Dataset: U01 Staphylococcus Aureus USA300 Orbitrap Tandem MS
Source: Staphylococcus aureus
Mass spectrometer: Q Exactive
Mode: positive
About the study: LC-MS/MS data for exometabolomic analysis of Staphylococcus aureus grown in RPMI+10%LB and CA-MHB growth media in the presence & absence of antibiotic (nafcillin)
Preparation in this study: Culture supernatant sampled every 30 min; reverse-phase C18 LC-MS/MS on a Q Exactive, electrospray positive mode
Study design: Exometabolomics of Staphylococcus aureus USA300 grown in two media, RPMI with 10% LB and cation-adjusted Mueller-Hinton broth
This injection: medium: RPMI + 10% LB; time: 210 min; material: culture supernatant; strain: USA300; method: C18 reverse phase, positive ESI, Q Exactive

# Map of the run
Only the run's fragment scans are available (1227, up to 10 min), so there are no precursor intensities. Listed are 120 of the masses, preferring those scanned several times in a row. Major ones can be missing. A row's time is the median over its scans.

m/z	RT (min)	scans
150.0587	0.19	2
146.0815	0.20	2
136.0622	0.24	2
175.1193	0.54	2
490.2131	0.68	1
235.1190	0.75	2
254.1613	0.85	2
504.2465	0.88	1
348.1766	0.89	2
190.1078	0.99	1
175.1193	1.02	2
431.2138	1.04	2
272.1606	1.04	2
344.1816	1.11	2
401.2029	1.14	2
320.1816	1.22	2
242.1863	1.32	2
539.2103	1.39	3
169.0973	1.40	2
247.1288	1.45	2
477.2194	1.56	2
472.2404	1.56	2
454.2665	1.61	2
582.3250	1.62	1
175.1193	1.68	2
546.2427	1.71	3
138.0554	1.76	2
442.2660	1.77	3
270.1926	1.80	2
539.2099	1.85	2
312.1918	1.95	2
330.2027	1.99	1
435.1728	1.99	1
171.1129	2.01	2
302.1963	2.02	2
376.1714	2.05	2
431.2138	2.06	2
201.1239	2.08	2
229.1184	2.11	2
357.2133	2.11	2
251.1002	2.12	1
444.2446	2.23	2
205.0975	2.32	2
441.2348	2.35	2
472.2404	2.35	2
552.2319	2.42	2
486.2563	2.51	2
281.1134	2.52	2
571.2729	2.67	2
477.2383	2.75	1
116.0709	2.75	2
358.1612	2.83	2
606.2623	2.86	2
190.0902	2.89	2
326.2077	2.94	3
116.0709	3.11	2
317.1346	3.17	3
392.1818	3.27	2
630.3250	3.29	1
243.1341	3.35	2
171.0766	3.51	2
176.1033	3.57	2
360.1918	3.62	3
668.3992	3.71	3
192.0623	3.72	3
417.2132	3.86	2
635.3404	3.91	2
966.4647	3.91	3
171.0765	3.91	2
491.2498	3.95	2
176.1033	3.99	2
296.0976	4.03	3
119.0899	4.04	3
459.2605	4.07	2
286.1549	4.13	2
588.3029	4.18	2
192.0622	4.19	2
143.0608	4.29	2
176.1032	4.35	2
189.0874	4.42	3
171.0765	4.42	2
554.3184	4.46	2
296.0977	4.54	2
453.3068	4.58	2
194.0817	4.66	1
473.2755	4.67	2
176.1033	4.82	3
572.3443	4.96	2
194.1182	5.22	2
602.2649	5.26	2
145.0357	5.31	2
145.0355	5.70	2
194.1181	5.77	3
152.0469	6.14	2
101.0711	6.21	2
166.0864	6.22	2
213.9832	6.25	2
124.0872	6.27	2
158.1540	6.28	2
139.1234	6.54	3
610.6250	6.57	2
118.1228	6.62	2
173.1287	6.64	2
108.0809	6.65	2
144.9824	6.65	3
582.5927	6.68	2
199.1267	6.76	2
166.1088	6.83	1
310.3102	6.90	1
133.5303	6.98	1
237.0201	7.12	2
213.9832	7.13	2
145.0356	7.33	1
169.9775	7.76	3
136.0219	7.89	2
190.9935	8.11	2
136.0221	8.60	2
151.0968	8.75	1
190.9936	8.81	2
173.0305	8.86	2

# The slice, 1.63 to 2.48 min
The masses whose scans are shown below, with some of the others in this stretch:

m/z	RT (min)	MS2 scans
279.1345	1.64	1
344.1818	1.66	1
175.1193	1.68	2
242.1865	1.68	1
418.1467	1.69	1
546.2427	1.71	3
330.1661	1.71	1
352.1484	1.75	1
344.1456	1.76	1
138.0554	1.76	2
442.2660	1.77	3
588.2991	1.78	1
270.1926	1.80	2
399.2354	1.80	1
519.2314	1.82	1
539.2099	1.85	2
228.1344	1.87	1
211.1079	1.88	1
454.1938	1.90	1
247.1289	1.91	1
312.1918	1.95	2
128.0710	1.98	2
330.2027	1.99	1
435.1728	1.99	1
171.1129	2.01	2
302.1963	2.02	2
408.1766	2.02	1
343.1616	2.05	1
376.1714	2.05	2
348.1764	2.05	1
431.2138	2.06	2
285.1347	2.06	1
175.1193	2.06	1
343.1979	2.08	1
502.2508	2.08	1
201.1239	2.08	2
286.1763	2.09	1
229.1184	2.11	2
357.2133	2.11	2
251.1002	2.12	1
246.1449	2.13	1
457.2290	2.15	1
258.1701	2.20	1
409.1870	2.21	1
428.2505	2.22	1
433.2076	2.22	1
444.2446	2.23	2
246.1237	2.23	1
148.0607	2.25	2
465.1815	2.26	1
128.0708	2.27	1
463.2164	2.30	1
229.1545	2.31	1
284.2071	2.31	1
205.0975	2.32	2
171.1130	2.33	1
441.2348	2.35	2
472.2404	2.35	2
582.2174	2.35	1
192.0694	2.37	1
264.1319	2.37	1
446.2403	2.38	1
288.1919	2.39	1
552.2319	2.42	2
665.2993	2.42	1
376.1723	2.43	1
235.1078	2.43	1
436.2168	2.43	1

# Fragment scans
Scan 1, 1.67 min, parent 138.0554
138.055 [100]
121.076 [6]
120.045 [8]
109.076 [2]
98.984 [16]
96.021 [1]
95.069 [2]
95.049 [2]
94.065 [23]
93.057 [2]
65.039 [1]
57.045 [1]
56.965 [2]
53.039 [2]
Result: Ion formula C7H8NO2+; adduct and structure open. (p = 1.00). Class: Benzene and substituted derivatives.
Assigned peaks: 138.055 C7H8NO2+ precursor; 120.045 C7H6NO+; 95.049 C6H7O+; 94.065 C6H8N+; 53.039 C4H5+

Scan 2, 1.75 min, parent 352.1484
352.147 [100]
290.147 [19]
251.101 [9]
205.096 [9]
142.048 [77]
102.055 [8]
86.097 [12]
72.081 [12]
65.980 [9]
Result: Likely formula C14H23N3O6 ([M+Na]+, ion C14H23N3NaO6+). (p = 0.92).
Assigned peaks: 352.147 C14H23N3NaO6+ precursor; 290.147 C13H21N3NaO3+; 251.101 C10H16N2NaO4+; 205.096 C9H14N2NaO2+; 142.048 C4H9NNaO3+; 102.055 C4H8NO2+; 86.097 C5H12N+; 72.081 C4H10N+

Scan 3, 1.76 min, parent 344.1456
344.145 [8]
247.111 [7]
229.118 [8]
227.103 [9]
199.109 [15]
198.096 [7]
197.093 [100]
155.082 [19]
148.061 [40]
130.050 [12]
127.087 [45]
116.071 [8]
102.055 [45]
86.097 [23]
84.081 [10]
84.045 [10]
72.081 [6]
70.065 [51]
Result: Likely formula C14H21N3O7 ([M+H]+, ion C14H22N3O7+). (p = 0.99).
Assigned peaks: 344.145 C14H22N3O7+ precursor; 229.118 C10H17N2O4+; 227.103 C10H15N2O4+; 199.109 C9H15N2O3+; 197.093 C9H13N2O3+; 155.082 C7H11N2O2+; 148.061 C5H10NO4+; 130.050 C5H8NO3+; 127.087 C6H11N2O+; 116.071 C5H10NO2+; 102.055 C4H8NO2+; 86.097 C5H12N+; 84.081 C5H10N+; 84.045 C4H6NO+; 72.081 C4H10N+; 70.065 C4H8N+

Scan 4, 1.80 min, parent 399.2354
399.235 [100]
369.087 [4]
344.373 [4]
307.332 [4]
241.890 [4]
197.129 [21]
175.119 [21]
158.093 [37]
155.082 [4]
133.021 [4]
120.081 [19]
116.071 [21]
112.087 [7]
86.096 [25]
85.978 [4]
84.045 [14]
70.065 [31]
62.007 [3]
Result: Likely formula C17H30N6O5 ([M+H]+, ion C17H31N6O5+). (p = 0.93). Class: Polypeptides.
Structure candidates for C17H30N6O5 [M+H]+, most likely first: Pyroglutamylisoleucylarginine, CCC(C)C(NC(=O)C1CCC(=O)N1)C(=O)NC(CCCN=C(N)N)C(=O)O 0.21; CC(C)CC(NC(=O)C1CCC(=O)N1)C(=O)NC(CCCN=C(N)N)C(=O)O 0.13; other 0.66
Assigned peaks: 399.235 C17H31N6O5+ precursor; 197.129 C10H17N2O2+; 175.119 C6H15N4O2+; 158.093 C6H12N3O2+; 155.082 C7H11N2O2+; 120.081 C8H10N+; 116.071 C5H10NO2+; 112.087 C5H10N3+; 86.096 C5H12N+; 84.045 C4H6NO+; 70.065 C4H8N+

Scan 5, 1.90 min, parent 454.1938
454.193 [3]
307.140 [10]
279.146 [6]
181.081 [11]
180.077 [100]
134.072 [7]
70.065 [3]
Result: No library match. Formula: undetermined.

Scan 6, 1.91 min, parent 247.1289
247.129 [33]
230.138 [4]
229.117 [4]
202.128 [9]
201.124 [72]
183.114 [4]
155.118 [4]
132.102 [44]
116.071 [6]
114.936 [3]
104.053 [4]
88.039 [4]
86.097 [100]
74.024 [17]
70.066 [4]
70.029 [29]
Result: Likely formula C10H18N2O5 ([M+H]+, ion C10H19N2O5+). (p = 0.99).
Structure candidates for C10H18N2O5 [M+H]+, most likely first: beta-Aspartylleucine, CC(C)CC(NC(=O)CC(N)C(=O)O)C(=O)O 0.43; Asp-Ile, CCC(C)C(NC(=O)C(N)CC(=O)O)C(=O)O 0.03; other 0.54
Assigned peaks: 247.129 C10H19N2O5+ precursor; 201.124 C9H17N2O3+; 183.114 C9H15N2O2+; 155.118 C8H15N2O+; 132.102 C6H14NO2+; 116.071 C5H10NO2+; 86.097 C5H12N+; 74.024 C2H4NO2+; 70.066 C4H8N+; 70.029 C3H4NO+

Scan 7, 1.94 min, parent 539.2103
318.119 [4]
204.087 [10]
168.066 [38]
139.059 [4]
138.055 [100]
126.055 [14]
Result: Likely formula C21H34N2O14 ([M+H]+, ion C21H35N2O14+). (p = 0.78). Class: Organooxygen compounds.
Assigned peaks: 318.119 C13H20NO8+; 204.087 C8H14NO5+; 168.066 C8H10NO3+; 138.055 C7H8NO2+; 126.055 C6H8NO2+

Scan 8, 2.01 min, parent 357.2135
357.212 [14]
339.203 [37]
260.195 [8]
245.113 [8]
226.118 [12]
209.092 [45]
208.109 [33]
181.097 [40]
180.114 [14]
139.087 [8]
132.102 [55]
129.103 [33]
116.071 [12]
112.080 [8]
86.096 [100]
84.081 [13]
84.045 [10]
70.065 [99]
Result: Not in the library, but it fragments like PyroGlu-Pro-Lys (NCCCCC(NC(=O)C1CCCN1C(=O)C1CCC(=O)N1)C(=O)O) offset by +2.0157 = +H2. That gives C16H28N4O5 ([M+H]+). The link is tentative.
Assigned peaks: 357.212 C16H29N4O5+ precursor; 339.203 C16H27N4O4+; 209.092 C10H13N2O3+; 181.097 C9H13N2O2+; 132.102 C6H14NO2+; 129.103 C6H13N2O+; 86.096 C5H12N+; 84.081 C5H10N+; 84.045 C4H6NO+; 70.065 C4H8N+

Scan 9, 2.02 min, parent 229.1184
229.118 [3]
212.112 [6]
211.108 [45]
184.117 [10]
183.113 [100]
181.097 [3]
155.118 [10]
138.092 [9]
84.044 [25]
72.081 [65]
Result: Ion formula C10H17N2O4+; adduct and structure open. (p = 1.00). Class: Carboxylic acids and derivatives. Possibly formed in the source.
Assigned peaks: 229.118 C10H17N2O4+ precursor; 211.108 C10H15N2O3+; 183.113 C9H15N2O2+; 155.118 C8H15N2O+; 138.092 C8H12NO+; 84.044 C4H6NO+; 72.081 C4H10N+

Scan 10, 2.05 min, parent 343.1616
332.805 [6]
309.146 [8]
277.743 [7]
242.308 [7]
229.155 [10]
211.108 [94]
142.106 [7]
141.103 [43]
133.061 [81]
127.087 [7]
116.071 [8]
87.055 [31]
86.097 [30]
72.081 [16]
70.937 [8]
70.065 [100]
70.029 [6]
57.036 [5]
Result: Likely formula C14H22N4O6 ([M+H]+, ion C14H23N4O6+). (p = 0.94).
Assigned peaks: 229.155 C11H21N2O3+; 211.108 C10H15N2O3+; 141.103 C7H13N2O+; 133.061 C4H9N2O3+; 127.087 C6H11N2O+; 116.071 C5H10NO2+; 87.055 C3H7N2O+; 86.097 C5H12N+; 72.081 C4H10N+; 70.065 C4H8N+; 70.029 C3H4NO+

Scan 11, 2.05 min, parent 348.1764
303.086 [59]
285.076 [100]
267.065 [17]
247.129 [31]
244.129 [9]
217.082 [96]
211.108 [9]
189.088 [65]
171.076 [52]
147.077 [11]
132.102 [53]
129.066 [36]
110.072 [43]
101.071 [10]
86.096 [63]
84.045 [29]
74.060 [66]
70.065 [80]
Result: Likely formula C14H25N3O7 ([M+H]+, ion C14H26N3O7+). (p = 0.95).
Assigned peaks: 247.129 C10H19N2O5+; 244.129 C10H18N3O4+; 217.082 C8H13N2O5+; 211.108 C10H15N2O3+; 189.088 C7H13N2O4+; 171.076 C7H11N2O3+; 147.077 C5H11N2O3+; 132.102 C6H14NO2+; 129.066 C5H9N2O2+; 110.072 C5H8N3+; 101.071 C4H9N2O+; 86.096 C5H12N+; 84.045 C4H6NO+; 74.060 C3H8NO+; 70.065 C4H8N+

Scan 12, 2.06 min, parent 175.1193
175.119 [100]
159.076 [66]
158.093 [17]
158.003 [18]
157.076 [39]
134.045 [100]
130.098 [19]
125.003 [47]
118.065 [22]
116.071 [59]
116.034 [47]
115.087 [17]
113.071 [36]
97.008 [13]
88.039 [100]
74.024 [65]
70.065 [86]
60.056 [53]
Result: Likely formula C6H14N4O2 ([M+H]+, ion C6H15N4O2+). (p = 0.92).
Structure candidates for C6H14N4O2 [M+H]+, most likely first: Arginine, NC(N)=NCCCC(N)C(=O)O 0.34; other 0.66
Assigned peaks: 175.119 C6H15N4O2+ precursor; 158.093 C6H12N3O2+; 130.098 C5H12N3O+; 116.071 C5H10NO2+; 115.087 C5H11N2O+; 113.071 C5H9N2O+; 88.039 C3H6NO2+; 74.024 C2H4NO2+; 70.065 C4H8N+

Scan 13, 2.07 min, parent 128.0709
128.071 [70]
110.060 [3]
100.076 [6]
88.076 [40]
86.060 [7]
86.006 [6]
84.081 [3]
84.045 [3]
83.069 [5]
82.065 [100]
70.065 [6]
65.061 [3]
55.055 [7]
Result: Likely formula C6H9NO2 ([M+H]+, ion C6H10NO2+). (p = 0.82). Class: Carboxylic acids and derivatives.
Structure candidates for C6H9NO2 [M+H]+, most likely first: 2,3,4,5-tetrahydropyridine-2-carboxylic acid, O=C(O)C1CCCC=N1 0.10; 4-methyl-2,3-dihydro-1H-pyrrole-2-carboxylic acid, CC1=CNC(C(=O)O)C1 0.06; other 0.84
Assigned peaks: 128.071 C6H10NO2+ precursor; 100.076 C5H10NO+; 86.060 C4H8NO+; 82.065 C5H8N+; 70.065 C4H8N+; 55.055 C4H7+

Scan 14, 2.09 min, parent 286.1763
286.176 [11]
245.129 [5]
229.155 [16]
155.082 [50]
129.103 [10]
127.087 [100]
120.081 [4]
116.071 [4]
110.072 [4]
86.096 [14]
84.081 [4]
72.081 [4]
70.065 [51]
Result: Likely formula C13H23N3O4 ([M+H]+, ion C13H24N3O4+). (p = 0.98).
Structure candidates for C13H23N3O4 [M+H]+, most likely first: Gly-Pro-Ile, CCC(C)C(NC(=O)C1CCCN1C(=O)CN)C(=O)O 0.16; Gly-Pro-Leu, CC(C)CC(NC(=O)C1CCCN1C(=O)CN)C(=O)O 0.10; other 0.74
Assigned peaks: 286.176 C13H24N3O4+ precursor; 229.155 C11H21N2O3+; 155.082 C7H11N2O2+; 129.103 C6H13N2O+; 127.087 C6H11N2O+; 120.081 C8H10N+; 110.072 C5H8N3+; 86.096 C5H12N+; 72.081 C4H10N+; 70.065 C4H8N+

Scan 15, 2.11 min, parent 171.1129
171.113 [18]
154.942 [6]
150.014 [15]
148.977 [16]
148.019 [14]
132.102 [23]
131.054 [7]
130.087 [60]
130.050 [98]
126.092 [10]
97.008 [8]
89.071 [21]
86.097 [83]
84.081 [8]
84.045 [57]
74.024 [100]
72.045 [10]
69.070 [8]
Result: Ion formula C8H15N2O2+; adduct and structure open. (p = 0.91).
Assigned peaks: 171.113 C8H15N2O2+ precursor; 132.102 C6H14NO2+; 130.087 C6H12NO2+; 126.092 C7H12NO+; 89.071 C3H9N2O+; 86.097 C5H12N+; 84.081 C5H10N+; 84.045 C4H6NO+; 74.024 C2H4NO2+; 72.045 C3H6NO+; 69.070 C5H9+

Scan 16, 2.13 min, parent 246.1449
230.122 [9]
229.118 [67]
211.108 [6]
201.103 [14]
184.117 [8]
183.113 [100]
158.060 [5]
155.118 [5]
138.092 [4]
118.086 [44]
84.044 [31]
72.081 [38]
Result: [M+NH4]+ of C10H16N2O4; a weak lead is Pyroglutamylvaline, CC(C)C(NC(=O)C1CCC(=O)N1)C(=O)O or something close to it. (p = 0.53). Class: Carboxylic acids and derivatives.
Assigned peaks: 229.118 C10H17N2O4+; 211.108 C10H15N2O3+; 183.113 C9H15N2O2+; 155.118 C8H15N2O+; 138.092 C8H12NO+; 118.086 C5H12NO2+; 84.044 C4H6NO+; 72.081 C4H10N+

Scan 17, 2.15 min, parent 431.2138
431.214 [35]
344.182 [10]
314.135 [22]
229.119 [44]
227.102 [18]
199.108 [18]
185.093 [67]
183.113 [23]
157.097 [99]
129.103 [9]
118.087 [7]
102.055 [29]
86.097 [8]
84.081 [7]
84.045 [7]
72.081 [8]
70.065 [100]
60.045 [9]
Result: Likely formula C18H30N4O8 ([M+H]+, ion C18H31N4O8+). (p = 0.95). Class: Polypeptides.
Structure candidates for C18H30N4O8 [M+H]+, most likely first: CC(C)C(NC(=O)C(CCC(=O)O)NC(=O)C1CCCN1C(=O)C(N)CO)C(=O)O (in silico) 0.18; other 0.82
Assigned peaks: 431.214 C18H31N4O8+ precursor; 344.182 C15H26N3O6+; 314.135 C13H20N3O6+; 229.119 C10H17N2O4+; 227.102 C10H15N2O4+; 199.108 C9H15N2O3+; 185.093 C8H13N2O3+; 183.113 C9H15N2O2+; 157.097 C7H13N2O2+; 129.103 C6H13N2O+; 118.087 C5H12NO2+; 102.055 C4H8NO2+; 86.097 C5H12N+; 84.081 C5H10N+; 84.045 C4H6NO+; 72.081 C4H10N+; 70.065 C4H8N+; 60.045 C2H6NO+

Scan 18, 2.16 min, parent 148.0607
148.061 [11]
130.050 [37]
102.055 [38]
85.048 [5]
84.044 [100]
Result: Neutral formula C5H9NO4 ([M+H]+); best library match glutamic acid, SMILES NC(CCC(=O)O)C(=O)O. Class: Organic acids and derivatives > Carboxylic acids and derivatives.
Assigned peaks: 148.061 C5H10NO4+ precursor; 130.050 C5H8NO3+; 102.055 C4H8NO2+; 84.044 C4H6NO+

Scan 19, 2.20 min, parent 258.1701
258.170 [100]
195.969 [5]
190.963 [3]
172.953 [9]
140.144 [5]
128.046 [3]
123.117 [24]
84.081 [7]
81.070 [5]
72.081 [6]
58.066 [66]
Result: Likely formula C13H23NO4 ([M+H]+, ion C13H24NO4+). (p = 0.97).
Structure candidates for C13H23NO4 [M+H]+, most likely first: 4-oxo-4-(2,2,6,6-tetramethylpiperidin-4-yl)oxybutanoic acid, CC1(C)CC(OC(=O)CCC(=O)O)CC(C)(C)N1 0.39; COC(=O)CC(=O)OC1CC(C)(C)NC(C)(C)C1 0.07; other 0.54
Assigned peaks: 258.170 C13H24NO4+ precursor; 140.144 C9H18N+; 123.117 C9H15+; 84.081 C5H10N+; 81.070 C6H9+; 72.081 C4H10N+; 58.066 C3H8N+

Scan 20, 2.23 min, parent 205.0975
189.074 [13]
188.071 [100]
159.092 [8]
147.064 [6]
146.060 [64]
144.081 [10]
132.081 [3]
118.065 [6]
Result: Level 2: Tryptophan | C11H12N2O2 | [M+H]+ | NC(Cc1c[nH]c2ccccc12)C(=O)O Alternative with the same formula: O=C(O)CNCc1c[nH]c2ccccc12. Compound class: Organoheterocyclic compounds / Indoles and derivatives.
Assigned peaks: 188.071 C11H10NO2+; 159.092 C10H11N2+; 146.060 C9H8NO+; 144.081 C10H10N+; 132.081 C9H10N+; 118.065 C8H8N+

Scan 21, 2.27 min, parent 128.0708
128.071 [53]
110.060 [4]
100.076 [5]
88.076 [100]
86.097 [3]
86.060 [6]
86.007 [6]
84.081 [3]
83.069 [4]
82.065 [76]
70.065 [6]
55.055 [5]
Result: Likely formula C6H9NO2 ([M+H]+, ion C6H10NO2+). (p = 0.82). Class: Carboxylic acids and derivatives.
Structure candidates for C6H9NO2 [M+H]+, most likely first: 2,3,4,5-tetrahydropyridine-2-carboxylic acid, O=C(O)C1CCCC=N1 0.10; 4-methyl-2,3-dihydro-1H-pyrrole-2-carboxylic acid, CC1=CNC(C(=O)O)C1 0.06; other 0.84
Assigned peaks: 128.071 C6H10NO2+ precursor; 100.076 C5H10NO+; 86.060 C4H8NO+; 82.065 C5H8N+; 70.065 C4H8N+; 55.055 C4H7+

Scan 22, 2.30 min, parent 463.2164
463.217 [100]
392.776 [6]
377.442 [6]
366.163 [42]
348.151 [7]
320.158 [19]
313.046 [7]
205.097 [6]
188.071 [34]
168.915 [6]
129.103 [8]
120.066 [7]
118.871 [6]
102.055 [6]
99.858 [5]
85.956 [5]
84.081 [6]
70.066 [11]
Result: Likely formula C20H32N4O7 ([M+Na]+, ion C20H32N4NaO7+). (p = 0.91). Class: Polypeptides. This ion alone may not settle the call.
Assigned peaks: 463.217 C20H32N4NaO7+ precursor; 366.163 C15H25N3NaO6+; 320.158 C14H23N3NaO4+; 205.097 C11H13N2O2+; 188.071 C11H10NO2+; 129.103 C6H13N2O+; 120.066 C4H10NO3+; 102.055 C4H8NO2+; 84.081 C5H10N+; 70.066 C4H8N+

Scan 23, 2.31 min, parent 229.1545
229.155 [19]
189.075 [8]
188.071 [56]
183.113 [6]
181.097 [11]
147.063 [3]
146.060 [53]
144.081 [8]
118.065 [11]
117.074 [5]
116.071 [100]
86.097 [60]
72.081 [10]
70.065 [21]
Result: Likely formula C11H20N2O3 ([M+H]+, ion C11H21N2O3+). (p = 0.99). Class: Carboxylic acids and derivatives.
Structure candidates for C11H20N2O3 [M+H]+, most likely first: Leucylproline, CC(C)CC(N)C(=O)N1CCCC1C(=O)O 0.07; H-Ile-Pro-OH, CCC(C)C(N)C(=O)N1CCCC1C(=O)O 0.04; other 0.89
Assigned peaks: 229.155 C11H21N2O3+ precursor; 183.113 C9H15N2O2+; 181.097 C9H13N2O2+; 144.081 C10H10N+; 118.065 C8H8N+; 116.071 C5H10NO2+; 86.097 C5H12N+; 72.081 C4H10N+; 70.065 C4H8N+

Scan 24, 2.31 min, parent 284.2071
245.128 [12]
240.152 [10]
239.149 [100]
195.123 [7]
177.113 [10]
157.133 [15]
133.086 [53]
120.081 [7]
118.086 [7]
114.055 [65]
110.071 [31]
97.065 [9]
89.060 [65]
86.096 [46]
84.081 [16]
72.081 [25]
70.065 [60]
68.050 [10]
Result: Tentative composition C12H30NO6+. The call may need more than this one scan. (p = 0.51).
Assigned peaks: 239.149 C10H23O6+; 195.123 C8H19O5+; 133.086 C6H13O3+; 97.065 C6H9O+; 89.060 C4H9O2+

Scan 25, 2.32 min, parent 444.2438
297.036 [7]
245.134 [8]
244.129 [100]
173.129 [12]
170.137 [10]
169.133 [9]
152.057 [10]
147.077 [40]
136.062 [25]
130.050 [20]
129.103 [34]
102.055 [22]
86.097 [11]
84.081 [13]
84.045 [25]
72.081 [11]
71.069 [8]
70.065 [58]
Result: Likely formula C19H33N5O7 ([M+H]+, ion C19H34N5O7+). (p = 0.96).
Assigned peaks: 244.129 C10H18N3O4+; 173.129 C8H17N2O2+; 169.133 C9H17N2O+; 152.057 C5H6N5O+; 147.077 C5H11N2O3+; 136.062 C5H6N5+; 130.050 C5H8NO3+; 129.103 C6H13N2O+; 102.055 C4H8NO2+; 86.097 C5H12N+; 84.081 C5H10N+; 84.045 C4H6NO+; 72.081 C4H10N+; 70.065 C4H8N+

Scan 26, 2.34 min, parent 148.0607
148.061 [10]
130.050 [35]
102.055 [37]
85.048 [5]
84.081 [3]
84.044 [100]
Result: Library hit: glutamic acid; C5H9NO4; [M+H]+; NC(CCC(=O)O)C(=O)O. Belongs to Organic acids and derivatives / Carboxylic acids and derivatives.
Assigned peaks: 148.061 C5H10NO4+ precursor; 130.050 C5H8NO3+; 102.055 C4H8NO2+; 84.044 C4H6NO+

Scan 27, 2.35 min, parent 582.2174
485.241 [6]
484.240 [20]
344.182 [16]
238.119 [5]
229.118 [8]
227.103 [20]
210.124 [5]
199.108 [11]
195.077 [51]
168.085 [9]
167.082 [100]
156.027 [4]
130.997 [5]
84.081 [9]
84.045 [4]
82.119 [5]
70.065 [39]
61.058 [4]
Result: Likely formula C21H36N5O12P ([M+H]+, ion C21H37N5O12P+). (p = 0.96).
Assigned peaks: 484.240 C21H34N5O8+; 238.119 C11H16N3O3+; 229.118 C10H17N2O4+; 227.103 C10H15N2O4+; 210.124 C10H16N3O2+; 199.108 C9H15N2O3+; 167.082 C8H11N2O2+; 130.997 C4H3O5+; 84.081 C5H10N+; 84.045 C4H6NO+; 70.065 C4H8N+

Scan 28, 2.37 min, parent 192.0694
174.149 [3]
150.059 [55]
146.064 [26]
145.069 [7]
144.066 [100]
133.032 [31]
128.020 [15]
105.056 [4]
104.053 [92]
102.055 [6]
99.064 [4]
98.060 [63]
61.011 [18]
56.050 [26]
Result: [M+H]+, C7H13NO3S, CSCCC(NC(C)=O)C(=O)O, N-acetyl-dl-methionine [level 2] The spectrum does not separate it from CCCC(=O)NC(CS)C(=O)O. (Carboxylic acids and derivatives).
Assigned peaks: 150.059 C5H12NO2S+; 146.064 C6H12NOS+; 144.066 C6H10NO3+; 133.032 C5H9O2S+; 104.053 C4H10NS+; 102.055 C4H8NO2+; 98.060 C5H8NO+; 61.011 C2H5S+; 56.050 C3H6N+

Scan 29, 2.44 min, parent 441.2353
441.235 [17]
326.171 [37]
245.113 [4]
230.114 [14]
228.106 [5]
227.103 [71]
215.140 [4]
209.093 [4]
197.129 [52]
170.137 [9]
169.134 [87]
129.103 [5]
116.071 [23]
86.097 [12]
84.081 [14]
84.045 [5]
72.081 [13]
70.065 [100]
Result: Elutes with scan 22, and together they fit one molecule, C20H32N4O7, as [M+Na]+ there and [M+H]+ here. So this ion is probably C20H33N4O7+.
Structure candidates for C20H32N4O7 [M+H]+, most likely first: CC(C)C(NC(=O)C1CCCN1)C(=O)NC(CCC(=O)O)C(=O)N1CCCC1C(=O)O (in silico) 0.22; other 0.78
Assigned peaks: 441.235 C20H33N4O7+ precursor; 326.171 C15H24N3O5+; 245.113 C10H17N2O5+; 230.114 C9H16N3O4+; 227.103 C10H15N2O4+; 209.093 C10H13N2O3+; 197.129 C10H17N2O2+; 169.134 C9H17N2O+; 129.103 C6H13N2O+; 116.071 C5H10NO2+; 86.097 C5H12N+; 84.081 C5H10N+; 84.045 C4H6NO+; 72.081 C4H10N+; 70.065 C4H8N+

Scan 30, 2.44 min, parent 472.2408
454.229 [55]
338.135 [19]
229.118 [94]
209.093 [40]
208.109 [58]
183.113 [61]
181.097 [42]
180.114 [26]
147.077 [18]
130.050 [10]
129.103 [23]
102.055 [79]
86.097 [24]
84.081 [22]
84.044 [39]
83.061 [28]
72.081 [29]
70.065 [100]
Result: Likely formula C20H33N5O8 ([M+H]+, ion C20H34N5O8+). (p = 0.98).
Structure candidates for C20H33N5O8 [M+H]+, most likely first: CC(C)C(NC(=O)C(CCC(=O)O)NC(=O)C1CCCN1C(=O)C(N)CCC(N)=O)C(=O)O (in silico) 0.12; other 0.88
Assigned peaks: 454.229 C20H32N5O7+; 338.135 C15H20N3O6+; 229.118 C10H17N2O4+; 209.093 C10H13N2O3+; 208.109 C10H14N3O2+; 183.113 C9H15N2O2+; 181.097 C9H13N2O2+; 180.114 C9H14N3O+; 147.077 C5H11N2O3+; 130.050 C5H8NO3+; 129.103 C6H13N2O+; 102.055 C4H8NO2+; 86.097 C5H12N+; 84.081 C5H10N+; 84.044 C4H6NO+; 83.061 C4H7N2+; 72.081 C4H10N+; 70.065 C4H8N+

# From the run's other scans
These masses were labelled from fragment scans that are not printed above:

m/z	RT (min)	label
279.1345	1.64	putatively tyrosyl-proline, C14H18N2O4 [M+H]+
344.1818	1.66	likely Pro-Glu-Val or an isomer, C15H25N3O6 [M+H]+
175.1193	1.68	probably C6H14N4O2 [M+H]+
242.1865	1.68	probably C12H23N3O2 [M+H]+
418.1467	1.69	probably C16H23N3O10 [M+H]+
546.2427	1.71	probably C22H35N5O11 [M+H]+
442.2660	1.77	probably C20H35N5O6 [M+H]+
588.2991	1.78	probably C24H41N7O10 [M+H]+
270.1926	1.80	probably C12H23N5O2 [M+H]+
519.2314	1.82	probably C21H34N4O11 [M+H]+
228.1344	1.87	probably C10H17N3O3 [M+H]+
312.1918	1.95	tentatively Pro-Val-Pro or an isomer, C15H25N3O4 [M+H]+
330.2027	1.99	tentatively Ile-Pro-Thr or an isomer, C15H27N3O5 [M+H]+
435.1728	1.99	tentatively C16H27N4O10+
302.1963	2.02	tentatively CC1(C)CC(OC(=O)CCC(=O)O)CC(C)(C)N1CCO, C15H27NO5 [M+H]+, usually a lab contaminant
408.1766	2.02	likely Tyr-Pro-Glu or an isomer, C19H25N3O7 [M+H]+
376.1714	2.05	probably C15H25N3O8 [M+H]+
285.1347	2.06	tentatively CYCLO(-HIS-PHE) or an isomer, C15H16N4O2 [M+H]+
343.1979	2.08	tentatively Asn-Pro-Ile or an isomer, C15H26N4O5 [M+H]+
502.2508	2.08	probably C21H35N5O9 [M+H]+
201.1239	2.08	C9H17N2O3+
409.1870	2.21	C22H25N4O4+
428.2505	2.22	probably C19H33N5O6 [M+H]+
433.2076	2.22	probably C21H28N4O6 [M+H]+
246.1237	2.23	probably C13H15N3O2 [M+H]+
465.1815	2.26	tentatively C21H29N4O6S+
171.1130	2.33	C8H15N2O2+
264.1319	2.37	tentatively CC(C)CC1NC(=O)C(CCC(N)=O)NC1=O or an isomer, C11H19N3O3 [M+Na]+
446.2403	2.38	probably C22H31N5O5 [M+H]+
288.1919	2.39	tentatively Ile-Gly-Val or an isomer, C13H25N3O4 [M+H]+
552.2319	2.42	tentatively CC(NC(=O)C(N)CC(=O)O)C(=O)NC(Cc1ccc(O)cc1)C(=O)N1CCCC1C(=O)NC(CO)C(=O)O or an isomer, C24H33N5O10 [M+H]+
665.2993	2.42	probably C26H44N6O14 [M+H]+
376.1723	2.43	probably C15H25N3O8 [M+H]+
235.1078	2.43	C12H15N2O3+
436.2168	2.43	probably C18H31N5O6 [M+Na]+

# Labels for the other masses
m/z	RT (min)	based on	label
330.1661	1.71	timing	probably [M+H]+ of the molecule that gives 352.1484 (C14H23N3O6)
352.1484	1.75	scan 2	probably C14H23N3O6 [M+Na]+
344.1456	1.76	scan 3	probably C14H21N3O7 [M+H]+
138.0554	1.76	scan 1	C7H8NO2+
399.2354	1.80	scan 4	probably C17H30N6O5 [M+H]+
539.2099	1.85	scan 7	probably C21H34N2O14 [M+H]+
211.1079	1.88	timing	probably [M+H-NH3]+ of the molecule that gives 228.1344 (C10H17N3O3)
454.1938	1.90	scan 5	not assigned
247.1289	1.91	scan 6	probably C10H18N2O5 [M+H]+
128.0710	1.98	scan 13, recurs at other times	probably C6H9NO2 [M+H]+ (perhaps background, or a peak's tail)
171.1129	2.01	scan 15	C8H15N2O2+
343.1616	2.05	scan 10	probably C14H22N4O6 [M+H]+
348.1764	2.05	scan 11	probably C14H25N3O7 [M+H]+
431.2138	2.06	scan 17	probably C18H30N4O8 [M+H]+
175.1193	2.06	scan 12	probably C6H14N4O2 [M+H]+
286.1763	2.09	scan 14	probably C13H23N3O4 [M+H]+
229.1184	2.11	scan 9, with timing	probably [M+H]+ of the molecule that gives 246.1449 (tentatively Pyroglutamylvaline or an isomer)
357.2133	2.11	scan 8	probably C16H28N4O5 [M+H]+
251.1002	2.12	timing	probably [M+Na]+ of the molecule that gives 246.1449 (tentatively Pyroglutamylvaline or an isomer)
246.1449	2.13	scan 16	tentatively Pyroglutamylvaline or an isomer, C10H16N2O4 [M+NH4]+
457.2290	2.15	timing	probably [2M+H]+ of the molecule that gives 246.1449 (tentatively Pyroglutamylvaline or an isomer)
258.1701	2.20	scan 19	probably C13H23NO4 [M+H]+
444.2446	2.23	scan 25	probably C19H33N5O7 [M+H]+
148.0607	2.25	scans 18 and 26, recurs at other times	putatively glutamic acid, C5H9NO4 [M+H]+ (perhaps background, or a peak's tail)
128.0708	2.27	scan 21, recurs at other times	probably C6H9NO2 [M+H]+ (perhaps background, or a peak's tail)
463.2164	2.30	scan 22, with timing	probably [M+Na]+ of the molecule that gives 441.2348 (C20H32N4O7)
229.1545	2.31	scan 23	probably C11H20N2O3 [M+H]+
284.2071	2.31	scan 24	tentatively C12H30NO6+
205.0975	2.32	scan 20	putatively Tryptophan or an isomer, C11H12N2O2 [M+H]+
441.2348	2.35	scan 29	probably C20H32N4O7 [M+H]+
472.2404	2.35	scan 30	probably C20H33N5O8 [M+H]+
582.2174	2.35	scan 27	probably C21H36N5O12P [M+H]+
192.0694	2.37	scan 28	putatively N-acetyl-dl-methionine or an isomer, C7H13NO3S [M+H]+

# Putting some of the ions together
- At 1.75 min, 2 masses probably come from one molecule, C14H23N3O6: 352.1484 [M+Na]+ and 330.1661 [M+H]+.
- At 1.87 min, 2 masses probably come from one molecule, C10H17N3O3: 228.1344 [M+H]+ and 211.1079 [M+H-NH3]+.
- At 2.13 min, 4 masses probably come from one molecule, tentatively Pyroglutamylvaline or an isomer (C10H16N2O4): 246.1449 [M+NH4]+, 229.1184 [M+H]+, 251.1002 [M+Na]+ and 457.2290 [2M+H]+.
- At 2.35 min, 2 masses probably come from one molecule, C20H32N4O7: 441.2348 [M+H]+ and 463.2164 [M+Na]+.